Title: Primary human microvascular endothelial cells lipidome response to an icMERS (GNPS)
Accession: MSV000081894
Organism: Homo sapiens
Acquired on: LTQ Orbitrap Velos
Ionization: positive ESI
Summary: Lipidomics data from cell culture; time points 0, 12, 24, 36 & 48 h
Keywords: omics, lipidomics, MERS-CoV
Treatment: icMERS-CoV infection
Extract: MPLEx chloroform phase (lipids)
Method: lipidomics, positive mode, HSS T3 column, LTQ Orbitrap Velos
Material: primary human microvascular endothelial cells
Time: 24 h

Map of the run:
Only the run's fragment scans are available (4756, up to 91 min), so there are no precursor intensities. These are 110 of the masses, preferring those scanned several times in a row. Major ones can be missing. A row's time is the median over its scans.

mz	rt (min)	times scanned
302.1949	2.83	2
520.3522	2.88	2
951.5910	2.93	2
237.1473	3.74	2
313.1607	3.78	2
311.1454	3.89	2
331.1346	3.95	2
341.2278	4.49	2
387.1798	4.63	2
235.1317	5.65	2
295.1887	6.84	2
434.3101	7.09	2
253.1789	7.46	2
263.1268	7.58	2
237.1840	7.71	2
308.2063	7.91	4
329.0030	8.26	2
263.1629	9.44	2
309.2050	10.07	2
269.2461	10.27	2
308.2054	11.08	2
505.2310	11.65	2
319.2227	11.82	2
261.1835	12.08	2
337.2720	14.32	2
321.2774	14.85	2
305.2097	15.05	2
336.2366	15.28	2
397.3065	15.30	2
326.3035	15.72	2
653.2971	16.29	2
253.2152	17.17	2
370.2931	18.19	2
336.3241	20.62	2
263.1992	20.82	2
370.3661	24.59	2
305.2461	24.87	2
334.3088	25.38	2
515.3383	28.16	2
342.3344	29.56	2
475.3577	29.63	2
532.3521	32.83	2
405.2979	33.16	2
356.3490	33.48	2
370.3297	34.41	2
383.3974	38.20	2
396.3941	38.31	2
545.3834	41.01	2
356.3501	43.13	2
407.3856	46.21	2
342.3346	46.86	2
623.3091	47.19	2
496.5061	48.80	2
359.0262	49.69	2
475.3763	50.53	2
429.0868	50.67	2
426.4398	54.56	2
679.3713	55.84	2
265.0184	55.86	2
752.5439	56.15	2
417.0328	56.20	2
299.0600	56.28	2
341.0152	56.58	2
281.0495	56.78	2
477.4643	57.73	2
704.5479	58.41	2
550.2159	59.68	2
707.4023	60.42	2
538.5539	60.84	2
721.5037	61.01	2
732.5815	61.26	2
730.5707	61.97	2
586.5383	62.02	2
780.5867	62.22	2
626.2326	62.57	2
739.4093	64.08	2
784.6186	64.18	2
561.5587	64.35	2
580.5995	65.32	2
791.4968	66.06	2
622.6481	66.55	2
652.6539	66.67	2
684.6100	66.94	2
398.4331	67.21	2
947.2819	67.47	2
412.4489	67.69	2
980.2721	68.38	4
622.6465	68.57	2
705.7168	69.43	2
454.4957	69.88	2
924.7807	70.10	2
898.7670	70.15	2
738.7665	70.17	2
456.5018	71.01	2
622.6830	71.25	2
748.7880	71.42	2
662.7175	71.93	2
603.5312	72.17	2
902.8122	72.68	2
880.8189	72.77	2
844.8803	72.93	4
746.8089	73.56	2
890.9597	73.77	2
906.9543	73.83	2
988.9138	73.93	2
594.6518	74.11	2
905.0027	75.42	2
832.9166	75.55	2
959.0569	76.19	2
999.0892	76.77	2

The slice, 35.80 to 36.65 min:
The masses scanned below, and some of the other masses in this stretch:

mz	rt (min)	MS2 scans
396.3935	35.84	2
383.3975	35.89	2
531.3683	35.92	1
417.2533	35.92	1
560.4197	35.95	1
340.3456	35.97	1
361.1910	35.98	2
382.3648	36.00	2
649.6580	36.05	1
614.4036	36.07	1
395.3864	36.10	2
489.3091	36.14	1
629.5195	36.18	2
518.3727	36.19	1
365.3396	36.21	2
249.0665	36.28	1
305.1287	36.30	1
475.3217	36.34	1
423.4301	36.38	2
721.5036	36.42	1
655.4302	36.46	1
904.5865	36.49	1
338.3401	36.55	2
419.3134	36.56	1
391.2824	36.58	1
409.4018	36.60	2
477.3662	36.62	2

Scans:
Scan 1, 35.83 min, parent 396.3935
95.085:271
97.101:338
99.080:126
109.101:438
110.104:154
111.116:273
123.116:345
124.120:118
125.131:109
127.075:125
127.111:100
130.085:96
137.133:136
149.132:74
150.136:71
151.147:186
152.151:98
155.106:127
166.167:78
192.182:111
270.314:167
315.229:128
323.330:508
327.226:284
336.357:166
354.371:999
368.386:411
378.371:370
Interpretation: Candidate ion formulas, none certain: C24H50N3O+ 0.21. Small ions: 155.106 C9H15O2+, 151.147 C11H19+, 149.132 C11H17+, 137.133 C10H17+, 127.111 C8H15O+, 127.075 C7H11O2+, 123.116 C9H15+, 111.116 C8H15+, 109.101 C8H13+, 97.101 C7H13+, 95.085 C7H11+.

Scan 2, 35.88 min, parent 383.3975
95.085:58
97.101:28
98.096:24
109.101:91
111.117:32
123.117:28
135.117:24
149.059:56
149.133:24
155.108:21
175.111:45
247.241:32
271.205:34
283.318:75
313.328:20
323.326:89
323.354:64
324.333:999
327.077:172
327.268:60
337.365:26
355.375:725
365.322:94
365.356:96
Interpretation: Small ions: 109.101 C8H13+, 95.085 C7H11+.

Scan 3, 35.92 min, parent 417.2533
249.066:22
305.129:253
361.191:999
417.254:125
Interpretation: C25H38O3P+; most likely C25H37O3P as [M+H]+. No structure assigned. Class: Benzene and substituted derivatives.
Annotated peaks: 305.129: C17H22O3P+; 361.191: C21H30O3P+ loss of C4H8; 417.254: precursor
Candidates for C25H37O3P [M+H]+, with the chance of each: CC(C)(C)c1ccc(OP(C)(=O)Oc2ccc(C(C)(C)C)cc2C(C)(C)C)cc1 (in silico) 8%; Cc1ccc(OP(O)Oc2ccc(C(C)(C)C)cc2C(C)(C)C)c(C(C)(C)C)c1 5%; Cc1cc(C(C)(C)C)ccc1OP(O)Oc1ccc(C(C)(C)C)cc1C(C)(C)C 4%; something else 83%

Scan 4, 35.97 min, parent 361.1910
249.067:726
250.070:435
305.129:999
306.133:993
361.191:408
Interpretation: Tentative composition C21H30O3P+. Class: Benzene and substituted derivatives.
Annotated peaks: 249.067: C13H14O3P+; 305.129: C17H22O3P+ loss of C4H8; 361.191: precursor
Candidates for C21H29O3P [M+H]+, with the chance of each: CC(C)(C)c1ccc(OP(C)(=O)Oc2ccc(C(C)(C)C)cc2)cc1 8%; CC(C)(C)c1ccccc1OP(C)(=O)Oc1ccccc1C(C)(C)C (in silico) 4%; COP(Oc1ccc(C(C)(C)C)cc1)Oc1ccc(C(C)(C)C)cc1 (in silico) 3%; something else 85%

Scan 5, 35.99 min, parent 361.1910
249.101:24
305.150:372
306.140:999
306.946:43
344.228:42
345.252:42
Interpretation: Tentative composition C21H30O3P+. This scan alone may not settle the call.

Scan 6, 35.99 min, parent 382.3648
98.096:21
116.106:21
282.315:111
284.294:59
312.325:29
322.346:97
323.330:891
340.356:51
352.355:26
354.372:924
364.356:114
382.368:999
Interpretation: C24H48NO2+; most likely C24H47NO2 as [M+H]+. No structure assigned.
Annotated peaks: 282.315: C19H40N+; 284.294: C18H38NO+ loss of C6H10O; 322.346: C22H44N+ loss of C2H4O2; 323.330: C22H43O+ loss of C2H5NO; 340.356: C22H46NO+ loss of C2H2O; 354.372: C23H48NO+ loss of CO; 364.356: C24H46NO+ loss of H2O; 382.368: precursor

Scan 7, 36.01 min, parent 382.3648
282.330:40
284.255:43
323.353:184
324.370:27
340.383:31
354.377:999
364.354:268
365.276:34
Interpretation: Composition C24H48NO2+; not identified further. This scan alone may not settle the call. Much of the strong signal is not assigned to this ion.

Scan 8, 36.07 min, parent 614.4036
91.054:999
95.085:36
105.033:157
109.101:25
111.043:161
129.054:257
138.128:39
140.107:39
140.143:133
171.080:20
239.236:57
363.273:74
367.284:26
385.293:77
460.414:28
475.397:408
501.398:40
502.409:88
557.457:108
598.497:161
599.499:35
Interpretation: Tentative composition C36H56NO7+.
Annotated peaks: 91.054: C7H7+; 105.033: C7H5O+; 111.043: C6H7O2+; 129.054: C6H9O3+; 239.236: C16H31O+; 363.273: C19H39O6+; 385.293: C22H41O5+
Candidates for C36H52O7 [M+NH4]+, with the chance of each: CC(C)CCCCCCCCCCCCC(=O)OCC(O)C1OC(c2ccccc2)OC2COC(c3ccccc3)OC21 7%; CCCCCCCCCCCCCCCC(=O)OCC(O)C1OC(c2ccccc2)OC2COC(c3ccccc3)OC21 5%; something else 88%

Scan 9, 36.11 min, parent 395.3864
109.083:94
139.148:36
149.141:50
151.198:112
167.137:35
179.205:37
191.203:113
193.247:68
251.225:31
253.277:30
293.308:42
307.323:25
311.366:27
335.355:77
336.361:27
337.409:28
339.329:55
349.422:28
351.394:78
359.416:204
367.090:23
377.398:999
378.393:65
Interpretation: Composition C26H51O2+; not identified further. This scan alone may not settle the call. Much of the strong signal is not assigned to this ion.

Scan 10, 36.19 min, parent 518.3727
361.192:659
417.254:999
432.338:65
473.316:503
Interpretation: Candidate ion formulas, none certain: C31H53NO3P+ 0.15. Losses from the precursor: C2H7N to 473.316.

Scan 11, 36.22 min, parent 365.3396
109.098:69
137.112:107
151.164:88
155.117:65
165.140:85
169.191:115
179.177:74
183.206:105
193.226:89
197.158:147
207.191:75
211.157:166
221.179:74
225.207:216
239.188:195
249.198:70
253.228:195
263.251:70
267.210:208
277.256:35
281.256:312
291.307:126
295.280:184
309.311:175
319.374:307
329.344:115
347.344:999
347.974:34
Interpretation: Composition C24H45O2+; not identified further. This scan alone may not settle the call. Much of the strong signal is not assigned to this ion.

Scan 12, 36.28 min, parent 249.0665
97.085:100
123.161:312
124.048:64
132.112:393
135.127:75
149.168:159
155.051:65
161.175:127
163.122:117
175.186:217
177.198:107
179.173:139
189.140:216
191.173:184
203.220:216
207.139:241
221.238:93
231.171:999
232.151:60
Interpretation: Composition C13H14O3P+; not identified further. This scan alone may not settle the call.

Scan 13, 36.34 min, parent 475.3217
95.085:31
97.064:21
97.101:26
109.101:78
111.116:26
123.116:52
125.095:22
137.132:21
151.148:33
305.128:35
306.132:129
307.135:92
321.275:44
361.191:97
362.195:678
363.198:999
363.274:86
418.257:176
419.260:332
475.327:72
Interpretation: Losses from the precursor: C4H8 to 419.260. Small ions: 123.116 C9H15+, 109.101 C8H13+.

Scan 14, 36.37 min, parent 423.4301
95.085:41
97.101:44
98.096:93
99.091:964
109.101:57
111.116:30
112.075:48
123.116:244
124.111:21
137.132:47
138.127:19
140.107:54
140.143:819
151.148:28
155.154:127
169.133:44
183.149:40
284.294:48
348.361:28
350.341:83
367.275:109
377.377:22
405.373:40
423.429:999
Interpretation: Tentatively N-(2,2,6,6-tetramethylpiperidin-4-yl)octadecanamide, CCCCCCCCCCCCCCCCCC(=O)NC1CC(C)(C)NC(C)(C)C1 or a related isomer (C27H54N2O, [M+H]+).
Annotated peaks: 95.085: C7H11+; 97.101: C7H13+; 98.096: C6H12N+; 99.091: C5H11N2+; 109.101: C8H13+; 112.075: C6H10NO+; 123.116: C9H15+; 137.132: C10H17+; 140.107: C8H14NO+; 140.143: C9H18N+; 155.154: C9H19N2+; 169.133: C9H17N2O+; 183.149: C10H19N2O+; 284.294: C18H38NO+; 350.341: C23H44NO+ loss of C4H11N; 423.429: precursor

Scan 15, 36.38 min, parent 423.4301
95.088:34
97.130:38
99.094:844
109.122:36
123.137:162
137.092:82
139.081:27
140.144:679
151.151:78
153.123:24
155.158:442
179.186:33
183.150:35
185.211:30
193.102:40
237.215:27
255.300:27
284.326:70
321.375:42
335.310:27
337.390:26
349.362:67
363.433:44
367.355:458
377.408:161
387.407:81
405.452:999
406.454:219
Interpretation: Tentative composition C27H55N2O+. This scan alone may not settle the call. Much of the strong signal is not assigned to this ion.

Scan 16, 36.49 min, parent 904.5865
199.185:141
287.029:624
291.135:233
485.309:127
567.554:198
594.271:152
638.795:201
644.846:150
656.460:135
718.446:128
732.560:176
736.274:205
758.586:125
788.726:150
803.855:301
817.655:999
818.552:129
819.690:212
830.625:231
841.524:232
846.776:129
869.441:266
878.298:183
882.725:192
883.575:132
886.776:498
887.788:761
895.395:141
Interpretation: Tentative composition C47H87NO13P+. Much of the strong signal is not assigned to this ion.

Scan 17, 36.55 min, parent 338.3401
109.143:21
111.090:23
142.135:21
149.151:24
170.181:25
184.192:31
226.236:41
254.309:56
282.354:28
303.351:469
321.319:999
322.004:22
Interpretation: Composition C22H44NO+; not identified further. This scan alone may not settle the call. Much of the strong signal is not assigned to this ion.

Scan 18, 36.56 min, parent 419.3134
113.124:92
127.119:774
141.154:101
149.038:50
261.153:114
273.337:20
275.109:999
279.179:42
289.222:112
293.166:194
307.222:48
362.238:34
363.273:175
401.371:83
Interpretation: Tentative composition C26H43O4+. This scan alone may not settle the call. Much of the strong signal is not assigned to this ion.

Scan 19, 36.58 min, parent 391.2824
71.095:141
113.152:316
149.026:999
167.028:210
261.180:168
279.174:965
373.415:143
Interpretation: Tentative composition C24H39O4+. Much of the strong signal is not assigned to this ion.

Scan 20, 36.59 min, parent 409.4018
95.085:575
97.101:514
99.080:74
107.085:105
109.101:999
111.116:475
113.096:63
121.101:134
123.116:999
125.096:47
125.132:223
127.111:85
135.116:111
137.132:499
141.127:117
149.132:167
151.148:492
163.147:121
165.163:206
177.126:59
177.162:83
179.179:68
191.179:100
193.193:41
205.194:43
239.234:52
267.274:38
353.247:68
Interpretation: C27H53O2+; most likely C27H52O2 as [M+H]+. No structure assigned.
Annotated peaks: 95.085: C7H11+; 97.101: C7H13+; 99.080: C6H11O+; 107.085: C8H11+; 109.101: C8H13+; 111.116: C8H15+; 113.096: C7H13O+; 121.101: C9H13+; 123.116: C9H15+; 125.096: C8H13O+; 125.132: C9H17+; 127.111: C8H15O+; 135.116: C10H15+; 137.132: C10H17+; 141.127: C9H17O+; 149.132: C11H17+; 151.148: C11H19+; 163.147: C12H19+; 165.163: C12H21+; 177.162: C13H21+; 179.179: C13H23+; 191.179: C14H23+; 205.194: C15H25+

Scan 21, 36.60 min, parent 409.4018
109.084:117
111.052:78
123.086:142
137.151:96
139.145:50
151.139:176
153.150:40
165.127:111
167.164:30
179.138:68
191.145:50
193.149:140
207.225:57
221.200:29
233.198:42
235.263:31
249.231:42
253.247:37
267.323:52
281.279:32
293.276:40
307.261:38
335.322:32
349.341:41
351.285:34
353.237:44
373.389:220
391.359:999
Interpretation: Composition C27H53O2+; not identified further. This scan alone may not settle the call. Much of the strong signal is not assigned to this ion.

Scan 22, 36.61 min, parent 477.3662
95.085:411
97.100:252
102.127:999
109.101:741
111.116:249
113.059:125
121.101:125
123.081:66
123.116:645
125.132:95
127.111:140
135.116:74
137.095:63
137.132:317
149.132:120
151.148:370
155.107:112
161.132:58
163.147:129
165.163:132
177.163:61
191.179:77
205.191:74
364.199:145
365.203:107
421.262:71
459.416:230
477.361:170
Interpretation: Candidate ion formulas, none certain: C28H49N2O4+ 0.74. If right, neutral C28H48N2O4, [M+H]+. If C28H49N2O4+: fragments: 205.191 C10H25N2O2+, 191.179 C14H23+, 177.163 C13H21+, 165.163 C12H21+, 163.147 C12H19+, 161.132 C12H17+, 155.107 C9H15O2+, 151.148 C11H19+, 149.132 C11H17+, 137.132 C10H17+, 137.095 C9H13O+, 135.116 C10H15+, 127.111 C8H15O+, 125.132 C9H17+, 123.116 C9H15+, 121.101 C9H13+, 113.059 C6H9O2+, 111.116 C8H15+, 109.101 C8H13+, 102.127 C6H16N+, 97.100 C7H13+, 95.085 C7H11+.

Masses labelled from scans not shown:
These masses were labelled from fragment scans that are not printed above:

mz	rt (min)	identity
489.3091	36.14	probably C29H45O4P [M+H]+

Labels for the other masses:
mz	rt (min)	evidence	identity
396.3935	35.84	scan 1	unknown
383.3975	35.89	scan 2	unknown
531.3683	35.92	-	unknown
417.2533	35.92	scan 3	probably C25H37O3P [M+H]+
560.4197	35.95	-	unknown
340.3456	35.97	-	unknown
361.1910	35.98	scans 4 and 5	tentatively C21H30O3P+
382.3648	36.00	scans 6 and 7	probably C24H47NO2 [M+H]+
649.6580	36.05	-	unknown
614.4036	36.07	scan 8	tentatively C36H56NO7+
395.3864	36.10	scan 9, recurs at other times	probably C26H51O2+ (the spectrum may be mixed) (perhaps background, or a peak's tail)
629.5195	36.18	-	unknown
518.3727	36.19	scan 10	unknown
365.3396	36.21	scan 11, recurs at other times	probably C24H45O2+ (the spectrum may be mixed) (perhaps background, or a peak's tail)
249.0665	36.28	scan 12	probably C13H14O3P+
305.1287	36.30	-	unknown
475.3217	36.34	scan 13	unknown
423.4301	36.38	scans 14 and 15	tentatively N-(2,2,6,6-tetramethylpiperidin-4-yl)octadecanamide or an isomer, C27H54N2O [M+H]+, usually a lab contaminant
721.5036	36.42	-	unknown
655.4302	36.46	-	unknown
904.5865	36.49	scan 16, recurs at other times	tentatively C47H87NO13P+ (the spectrum may be mixed) (perhaps background, or a peak's tail)
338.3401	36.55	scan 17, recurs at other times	probably C22H44NO+ (the spectrum may be mixed) (perhaps background, or a peak's tail)
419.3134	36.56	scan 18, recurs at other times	tentatively C26H43O4+ (the spectrum may be mixed) (perhaps background, or a peak's tail)
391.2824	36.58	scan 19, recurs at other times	tentatively C24H39O4+ (the spectrum may be mixed) (perhaps background, or a peak's tail)
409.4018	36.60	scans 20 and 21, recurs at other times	probably C27H52O2 [M+H]+ (perhaps background, or a peak's tail)
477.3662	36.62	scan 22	unknown